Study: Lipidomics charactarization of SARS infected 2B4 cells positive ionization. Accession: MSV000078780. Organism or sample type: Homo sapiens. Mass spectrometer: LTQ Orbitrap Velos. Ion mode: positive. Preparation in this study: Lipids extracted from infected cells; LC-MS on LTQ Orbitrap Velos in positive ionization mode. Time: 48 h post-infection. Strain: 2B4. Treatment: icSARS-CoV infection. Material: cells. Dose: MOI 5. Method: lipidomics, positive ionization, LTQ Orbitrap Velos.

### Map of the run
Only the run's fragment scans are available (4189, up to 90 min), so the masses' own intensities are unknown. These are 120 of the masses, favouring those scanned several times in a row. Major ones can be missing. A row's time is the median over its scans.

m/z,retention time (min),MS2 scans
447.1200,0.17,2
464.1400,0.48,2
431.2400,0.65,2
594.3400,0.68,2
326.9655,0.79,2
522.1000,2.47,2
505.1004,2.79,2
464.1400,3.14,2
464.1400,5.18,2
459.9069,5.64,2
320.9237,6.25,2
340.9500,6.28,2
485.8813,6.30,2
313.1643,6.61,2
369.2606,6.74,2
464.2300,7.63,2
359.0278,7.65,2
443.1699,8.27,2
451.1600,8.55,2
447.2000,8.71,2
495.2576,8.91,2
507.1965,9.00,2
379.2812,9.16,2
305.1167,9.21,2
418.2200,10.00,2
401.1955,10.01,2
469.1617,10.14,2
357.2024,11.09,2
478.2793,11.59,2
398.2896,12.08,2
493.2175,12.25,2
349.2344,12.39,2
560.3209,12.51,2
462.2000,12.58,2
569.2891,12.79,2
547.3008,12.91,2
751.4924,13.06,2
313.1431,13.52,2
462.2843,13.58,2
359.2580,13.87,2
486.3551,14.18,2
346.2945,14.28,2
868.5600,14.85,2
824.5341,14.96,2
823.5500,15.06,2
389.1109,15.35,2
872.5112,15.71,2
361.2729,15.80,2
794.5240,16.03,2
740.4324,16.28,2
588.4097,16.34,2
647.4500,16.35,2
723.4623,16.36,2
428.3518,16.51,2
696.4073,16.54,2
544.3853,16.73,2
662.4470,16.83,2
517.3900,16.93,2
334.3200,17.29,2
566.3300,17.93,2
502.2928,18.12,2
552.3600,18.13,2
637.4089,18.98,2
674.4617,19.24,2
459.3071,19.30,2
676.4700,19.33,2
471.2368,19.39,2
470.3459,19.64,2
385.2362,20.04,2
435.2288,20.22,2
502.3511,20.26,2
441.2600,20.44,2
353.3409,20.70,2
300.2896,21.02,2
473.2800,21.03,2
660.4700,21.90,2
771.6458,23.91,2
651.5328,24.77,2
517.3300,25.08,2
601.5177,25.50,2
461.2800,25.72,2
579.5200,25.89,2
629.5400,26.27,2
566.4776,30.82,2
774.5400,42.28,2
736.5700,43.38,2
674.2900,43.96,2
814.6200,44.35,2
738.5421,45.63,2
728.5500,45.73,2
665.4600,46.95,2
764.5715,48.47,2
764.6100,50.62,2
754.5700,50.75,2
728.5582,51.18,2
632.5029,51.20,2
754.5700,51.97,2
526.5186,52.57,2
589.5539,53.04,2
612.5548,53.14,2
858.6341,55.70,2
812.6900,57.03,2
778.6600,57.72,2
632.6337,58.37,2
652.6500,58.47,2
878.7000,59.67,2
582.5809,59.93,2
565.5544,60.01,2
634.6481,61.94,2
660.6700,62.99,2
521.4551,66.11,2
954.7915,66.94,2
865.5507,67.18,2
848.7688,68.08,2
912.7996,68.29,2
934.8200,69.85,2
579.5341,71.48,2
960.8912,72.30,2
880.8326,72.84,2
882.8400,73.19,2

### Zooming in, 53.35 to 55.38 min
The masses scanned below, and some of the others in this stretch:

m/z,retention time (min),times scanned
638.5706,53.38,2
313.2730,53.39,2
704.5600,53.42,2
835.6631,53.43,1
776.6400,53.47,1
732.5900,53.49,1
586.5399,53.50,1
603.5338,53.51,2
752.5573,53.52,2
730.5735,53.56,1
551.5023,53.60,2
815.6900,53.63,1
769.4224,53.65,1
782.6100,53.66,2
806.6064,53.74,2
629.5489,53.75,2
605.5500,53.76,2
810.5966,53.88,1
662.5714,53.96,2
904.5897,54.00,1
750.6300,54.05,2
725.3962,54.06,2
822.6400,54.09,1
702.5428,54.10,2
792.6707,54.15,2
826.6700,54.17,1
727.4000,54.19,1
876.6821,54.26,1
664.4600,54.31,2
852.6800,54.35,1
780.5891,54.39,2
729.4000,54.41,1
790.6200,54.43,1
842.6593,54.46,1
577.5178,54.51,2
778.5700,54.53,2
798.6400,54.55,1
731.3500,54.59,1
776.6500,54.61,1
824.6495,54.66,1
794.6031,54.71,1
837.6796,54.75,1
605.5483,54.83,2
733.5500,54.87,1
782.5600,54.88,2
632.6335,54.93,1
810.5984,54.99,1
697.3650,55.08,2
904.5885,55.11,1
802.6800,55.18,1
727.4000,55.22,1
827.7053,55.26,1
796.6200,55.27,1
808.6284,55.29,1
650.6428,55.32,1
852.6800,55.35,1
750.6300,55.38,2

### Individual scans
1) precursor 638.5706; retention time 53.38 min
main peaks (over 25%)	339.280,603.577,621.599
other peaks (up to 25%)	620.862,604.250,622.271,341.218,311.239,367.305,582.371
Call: Tentative composition C39H76NO5+. This scan alone may not settle the call. Some main peaks are unassigned, so the spectrum may be mixed.

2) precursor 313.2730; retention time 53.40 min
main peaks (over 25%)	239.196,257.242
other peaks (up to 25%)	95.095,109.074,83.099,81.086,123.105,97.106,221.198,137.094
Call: Tentative composition C19H37O3+. This scan alone may not settle the call. Some main peaks are unassigned, so the spectrum may be mixed.

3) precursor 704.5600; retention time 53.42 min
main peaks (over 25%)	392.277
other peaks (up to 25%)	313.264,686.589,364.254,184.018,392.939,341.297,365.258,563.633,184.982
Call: Composition C39H79NO7P+; not identified further. This scan alone may not settle the call.

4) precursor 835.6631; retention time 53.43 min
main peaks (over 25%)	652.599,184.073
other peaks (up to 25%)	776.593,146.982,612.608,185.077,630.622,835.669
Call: C47H93N2NaO6P+; most likely C47H93N2O6P as [M+Na]+. No structure assigned. (p = 0.96). Likely class: Sphingolipids.
Peaks: 835.669 = precursor | 776.593 = C44H84NNaO6P+ | 146.982 = C2H5NaO4P+

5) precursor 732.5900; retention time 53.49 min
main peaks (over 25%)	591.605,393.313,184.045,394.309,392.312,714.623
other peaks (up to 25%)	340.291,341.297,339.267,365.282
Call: Tentative composition C41H83NO7P+. This scan alone may not settle the call. (p = 0.76).
Peaks: 591.605 = C40H79O2+

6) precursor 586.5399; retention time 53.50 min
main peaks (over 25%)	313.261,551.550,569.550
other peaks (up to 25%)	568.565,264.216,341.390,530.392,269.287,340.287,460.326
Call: Tentative composition C35H72NO5+. Some main peaks are unassigned, so the spectrum may be mixed.

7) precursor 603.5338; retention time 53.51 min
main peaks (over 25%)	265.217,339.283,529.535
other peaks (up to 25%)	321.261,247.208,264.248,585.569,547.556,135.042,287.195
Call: Tentative composition C39H71O4+. (p = 0.78).
Peaks: 529.535 = C37H69O+ | 265.217 = C17H29O2+

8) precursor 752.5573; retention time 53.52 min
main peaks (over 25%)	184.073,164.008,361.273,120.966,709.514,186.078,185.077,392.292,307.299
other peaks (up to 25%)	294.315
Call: Tentative composition C43H79NO7P+. (p = 0.87). Likely class: Glycerophospholipids.
Peaks: 709.514 = C41H74O7P+ | 392.292 = C20H43NO4P+ | 361.273 = C23H37O3+ | 307.299 = C21H39O+ | 294.315 = C20H40N+ | 184.073 = C5H15NO4P+

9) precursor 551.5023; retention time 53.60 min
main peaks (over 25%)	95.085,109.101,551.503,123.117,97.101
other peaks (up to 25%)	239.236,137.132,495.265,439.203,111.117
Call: Composition C35H67O4+; not identified further. (p = 1.00). Likely class: Glycerolipids.
Peaks: 551.503 = precursor | 239.236 = C16H31O+ | 137.132 = C10H17+ | 123.117 = C9H15+ | 111.117 = C8H15+ | 109.101 = C8H13+ | 97.101 = C7H13+ | 95.085 = C7H11+

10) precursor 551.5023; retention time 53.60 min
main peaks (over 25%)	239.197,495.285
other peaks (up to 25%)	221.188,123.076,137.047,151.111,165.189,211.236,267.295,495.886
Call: Composition C35H67O4+; not identified further. This scan alone may not settle the call.

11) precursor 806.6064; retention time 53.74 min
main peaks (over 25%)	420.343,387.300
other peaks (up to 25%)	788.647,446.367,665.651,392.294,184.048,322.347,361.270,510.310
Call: Composition C47H85NO7P+; not identified further. This scan alone may not settle the call.

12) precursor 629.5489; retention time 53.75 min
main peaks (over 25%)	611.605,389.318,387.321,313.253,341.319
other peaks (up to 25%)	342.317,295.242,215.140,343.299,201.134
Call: Composition C41H73O4+; not identified further. This scan alone may not settle the call. Some main peaks are unassigned, so the spectrum may be mixed.

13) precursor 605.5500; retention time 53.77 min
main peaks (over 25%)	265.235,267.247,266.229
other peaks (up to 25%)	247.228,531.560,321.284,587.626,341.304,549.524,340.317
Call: Tentative composition C39H73O4+.

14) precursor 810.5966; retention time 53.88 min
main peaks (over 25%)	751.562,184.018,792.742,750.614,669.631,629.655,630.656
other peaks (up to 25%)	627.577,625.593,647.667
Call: A weak lead: PC 38:4, C46H84NO8P, [M+H]+. This scan alone may not settle the call. (p = 0.65).
Peaks: 751.562 = C44H80O7P+ | 630.656 = C43H84NO+ | 625.593 = C43H77O2+

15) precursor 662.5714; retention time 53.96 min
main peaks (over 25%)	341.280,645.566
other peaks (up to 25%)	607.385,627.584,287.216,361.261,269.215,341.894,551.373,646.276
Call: Tentative composition C41H76NO5+. This scan alone may not settle the call. Some main peaks are unassigned, so the spectrum may be mixed.

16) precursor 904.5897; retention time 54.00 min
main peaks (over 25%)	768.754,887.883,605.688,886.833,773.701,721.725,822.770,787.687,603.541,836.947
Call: Tentative composition C47H87NO13P+. Some main peaks are unassigned, so the spectrum may be mixed.

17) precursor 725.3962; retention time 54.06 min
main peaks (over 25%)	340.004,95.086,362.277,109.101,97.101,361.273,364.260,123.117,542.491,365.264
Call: Low-mass fragments fit 123.117 C9H15+, 109.101 C8H13+, 97.101 C7H13+, 95.086 C7H11+.

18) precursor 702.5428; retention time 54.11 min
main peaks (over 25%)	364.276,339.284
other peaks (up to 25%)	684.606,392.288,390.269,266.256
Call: Tentative composition C39H77NO7P+. (p = 0.83) Likely class: Glycerophospholipids.

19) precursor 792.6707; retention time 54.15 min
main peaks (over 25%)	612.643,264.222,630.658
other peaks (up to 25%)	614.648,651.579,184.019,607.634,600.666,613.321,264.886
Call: A weak lead: HexCer 42:2;O2, C48H91NO8, [M+H-H2O]+. This scan alone may not settle the call. (p = 0.56).
Peaks: 612.643 = C43H82N+

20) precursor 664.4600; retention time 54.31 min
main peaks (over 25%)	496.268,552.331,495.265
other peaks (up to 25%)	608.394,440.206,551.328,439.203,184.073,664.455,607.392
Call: Tentative composition C42H64O4P+. What was isolated is the M+1 isotope of that ion.

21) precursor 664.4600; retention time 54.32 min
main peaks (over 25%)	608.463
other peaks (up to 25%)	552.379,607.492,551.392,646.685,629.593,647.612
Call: Tentative composition C42H64O4P+. What was isolated is the M+1 isotope of that ion.

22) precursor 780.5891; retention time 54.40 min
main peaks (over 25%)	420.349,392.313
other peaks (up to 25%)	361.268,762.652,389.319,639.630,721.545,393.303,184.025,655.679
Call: Tentative composition C45H83NO7P+. This scan alone may not settle the call. (p = 0.73).
Peaks: 420.349 = C26H46NO3+

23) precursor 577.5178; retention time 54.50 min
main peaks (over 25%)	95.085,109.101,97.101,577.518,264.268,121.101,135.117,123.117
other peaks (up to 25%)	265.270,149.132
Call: C37H69O4+; most likely C37H70O5 as [M+H-H2O]+. No structure assigned. (p = 0.93). Likely class: Glycerolipids.
Peaks: 577.518 = precursor | 149.132 = C11H17+ | 135.117 = C10H15+ | 123.117 = C9H15+ | 121.101 = C9H13+ | 109.101 = C8H13+ | 97.101 = C7H13+ | 95.085 = C7H11+

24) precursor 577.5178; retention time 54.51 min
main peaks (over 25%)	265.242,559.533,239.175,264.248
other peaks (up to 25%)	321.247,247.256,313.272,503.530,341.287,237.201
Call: Composition C37H69O4+; not identified further. This scan alone may not settle the call. Some main peaks are unassigned, so the spectrum may be mixed.

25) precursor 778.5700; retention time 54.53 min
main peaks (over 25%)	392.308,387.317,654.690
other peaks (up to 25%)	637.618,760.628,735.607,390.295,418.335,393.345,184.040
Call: Tentative composition C45H81NO7P+. This scan alone may not settle the call. (p = 0.78).
Peaks: 637.618 = C44H79NO+• | 184.040 = C11H6NO2+

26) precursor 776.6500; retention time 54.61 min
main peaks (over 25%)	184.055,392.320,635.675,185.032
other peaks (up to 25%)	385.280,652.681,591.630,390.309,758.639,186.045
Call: Tentative composition C44H91NO7P+. This scan alone may not settle the call.

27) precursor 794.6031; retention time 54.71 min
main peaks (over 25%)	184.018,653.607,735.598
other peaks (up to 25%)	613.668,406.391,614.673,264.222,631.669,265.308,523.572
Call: Tentative composition C46H85NO7P+. This scan alone may not settle the call.

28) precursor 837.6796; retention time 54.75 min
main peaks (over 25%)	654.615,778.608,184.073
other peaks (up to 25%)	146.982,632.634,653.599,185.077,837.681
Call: Likely the lipid SM 42:1;O2 (C47H95N2O6P, [M+Na]+). (p = 0.81).
Peaks: 837.681 = precursor | 778.608 = C44H86NNaO6P+ | 146.982 = C2H5NaO4P+

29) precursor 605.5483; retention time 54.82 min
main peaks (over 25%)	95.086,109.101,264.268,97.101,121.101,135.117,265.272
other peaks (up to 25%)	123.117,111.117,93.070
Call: C39H73O4+; most likely C39H74O5 as [M+H-H2O]+. No structure assigned. (p = 0.84). Likely class: Glycerolipids. This scan alone may not settle the call.
Peaks: 135.117 = C10H15+ | 123.117 = C9H15+ | 121.101 = C9H13+ | 111.117 = C8H15+ | 109.101 = C8H13+ | 97.101 = C7H13+ | 95.086 = C7H11+ | 93.070 = C7H9+

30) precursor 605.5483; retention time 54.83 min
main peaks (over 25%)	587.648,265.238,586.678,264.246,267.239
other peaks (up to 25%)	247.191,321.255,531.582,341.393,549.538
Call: Composition C39H73O4+; not identified further. This scan alone may not settle the call. Some main peaks are unassigned, so the spectrum may be mixed.

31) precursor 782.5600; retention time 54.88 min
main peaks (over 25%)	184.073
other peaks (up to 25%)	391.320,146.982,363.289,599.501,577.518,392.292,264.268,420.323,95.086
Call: Tentative composition C42H82NNaO8P+. (p = 0.64).
Peaks: 391.320 = C25H43O3+ | 363.289 = C23H39O3+ | 264.268 = C18H34N+ | 146.982 = C2H5NaO4P+

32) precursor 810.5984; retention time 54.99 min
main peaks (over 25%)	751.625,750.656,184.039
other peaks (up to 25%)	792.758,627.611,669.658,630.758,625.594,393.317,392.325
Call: Tentative composition C46H85NO8P+.

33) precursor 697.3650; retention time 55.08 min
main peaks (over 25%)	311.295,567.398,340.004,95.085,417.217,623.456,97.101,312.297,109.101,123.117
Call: Low-mass fragments fit 123.117 C9H15+, 109.101 C8H13+, 97.101 C7H13+, 95.085 C7H11+.

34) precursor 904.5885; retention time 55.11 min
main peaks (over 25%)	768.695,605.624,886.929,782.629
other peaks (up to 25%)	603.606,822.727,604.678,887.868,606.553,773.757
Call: Tentative composition C47H87NO13P+. Some main peaks are unassigned, so the spectrum may be mixed.

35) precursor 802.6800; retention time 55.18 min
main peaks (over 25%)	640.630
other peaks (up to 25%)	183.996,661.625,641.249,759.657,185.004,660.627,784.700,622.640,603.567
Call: Tentative composition C46H92NO9+.

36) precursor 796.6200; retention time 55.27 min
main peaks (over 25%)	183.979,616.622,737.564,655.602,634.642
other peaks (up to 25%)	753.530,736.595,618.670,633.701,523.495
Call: Tentative composition C46H87NO7P+.
Peaks: 655.602 = C44H79O3+

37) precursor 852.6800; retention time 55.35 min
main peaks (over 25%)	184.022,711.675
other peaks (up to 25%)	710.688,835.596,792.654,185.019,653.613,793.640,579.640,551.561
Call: Tentative composition C50H95NO7P+. This scan alone may not settle the call.

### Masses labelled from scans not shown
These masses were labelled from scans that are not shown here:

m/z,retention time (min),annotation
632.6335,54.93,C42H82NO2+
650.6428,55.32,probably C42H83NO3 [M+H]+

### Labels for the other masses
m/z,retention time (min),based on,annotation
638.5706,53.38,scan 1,tentatively C39H76NO5+ (the spectrum may be mixed)
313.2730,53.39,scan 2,tentatively C19H37O3+ (the spectrum may be mixed)
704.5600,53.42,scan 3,probably C39H79NO7P+
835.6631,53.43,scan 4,probably C47H93N2O6P [M+Na]+
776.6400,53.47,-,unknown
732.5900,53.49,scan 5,tentatively C41H83NO7P+
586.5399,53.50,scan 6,tentatively C35H72NO5+ (the spectrum may be mixed)
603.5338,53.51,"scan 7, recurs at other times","tentatively C39H71O4+ (perhaps background, or a peak's tail)"
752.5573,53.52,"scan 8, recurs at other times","tentatively C43H79NO7P+ (perhaps background, or a peak's tail)"
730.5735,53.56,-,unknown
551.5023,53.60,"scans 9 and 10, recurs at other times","C35H67O4+ (perhaps background, or a peak's tail)"
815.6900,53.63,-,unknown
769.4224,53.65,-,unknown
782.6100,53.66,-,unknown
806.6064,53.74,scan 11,probably C47H85NO7P+
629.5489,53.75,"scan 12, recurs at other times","probably C41H73O4+ (the spectrum may be mixed) (perhaps background, or a peak's tail)"
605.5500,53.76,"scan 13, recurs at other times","tentatively C39H73O4+ (perhaps background, or a peak's tail)"
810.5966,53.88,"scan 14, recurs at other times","tentatively PC 38:4, C46H84NO8P [M+H]+ (perhaps background, or a peak's tail)"
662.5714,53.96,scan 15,tentatively C41H76NO5+ (the spectrum may be mixed)
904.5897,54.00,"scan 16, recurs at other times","tentatively C47H87NO13P+ (the spectrum may be mixed) (perhaps background, or a peak's tail)"
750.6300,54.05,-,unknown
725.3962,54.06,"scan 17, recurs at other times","unknown (perhaps background, or a peak's tail)"
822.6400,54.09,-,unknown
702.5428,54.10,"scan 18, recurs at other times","tentatively C39H77NO7P+ (perhaps background, or a peak's tail)"
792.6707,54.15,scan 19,"tentatively HexCer 42:2;O2, C48H91NO8 [M+H-H2O]+"
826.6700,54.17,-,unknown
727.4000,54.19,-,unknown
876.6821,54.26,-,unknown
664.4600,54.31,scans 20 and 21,perhaps an isotope peak of C42H64O4P+
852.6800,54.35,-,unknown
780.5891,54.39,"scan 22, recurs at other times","tentatively C45H83NO7P+ (perhaps background, or a peak's tail)"
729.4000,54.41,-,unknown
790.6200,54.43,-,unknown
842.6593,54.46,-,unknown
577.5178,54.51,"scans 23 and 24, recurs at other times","probably C37H70O5 [M+H-H2O]+ (perhaps background, or a peak's tail)"
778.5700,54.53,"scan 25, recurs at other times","tentatively C45H81NO7P+ (perhaps background, or a peak's tail)"
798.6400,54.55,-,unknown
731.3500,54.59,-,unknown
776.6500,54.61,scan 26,tentatively C44H91NO7P+
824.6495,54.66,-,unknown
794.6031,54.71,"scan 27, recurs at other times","tentatively C46H85NO7P+ (perhaps background, or a peak's tail)"
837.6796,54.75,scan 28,"likely SM 42:1;O2, C47H95N2O6P [M+Na]+"
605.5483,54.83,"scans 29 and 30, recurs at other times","probably C39H74O5 [M+H-H2O]+ (perhaps background, or a peak's tail)"
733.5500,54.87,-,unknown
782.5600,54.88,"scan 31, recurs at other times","tentatively C42H82NNaO8P+ (perhaps background, or a peak's tail)"
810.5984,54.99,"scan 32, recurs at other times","tentatively C46H85NO8P+ (perhaps background, or a peak's tail)"
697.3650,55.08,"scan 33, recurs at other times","unknown (perhaps background, or a peak's tail)"
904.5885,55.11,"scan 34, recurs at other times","tentatively C47H87NO13P+ (the spectrum may be mixed) (perhaps background, or a peak's tail)"
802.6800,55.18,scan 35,tentatively C46H92NO9+
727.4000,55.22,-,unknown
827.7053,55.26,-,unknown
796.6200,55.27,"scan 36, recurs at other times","tentatively C46H87NO7P+ (perhaps background, or a peak's tail)"
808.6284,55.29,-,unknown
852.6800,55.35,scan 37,tentatively C50H95NO7P+
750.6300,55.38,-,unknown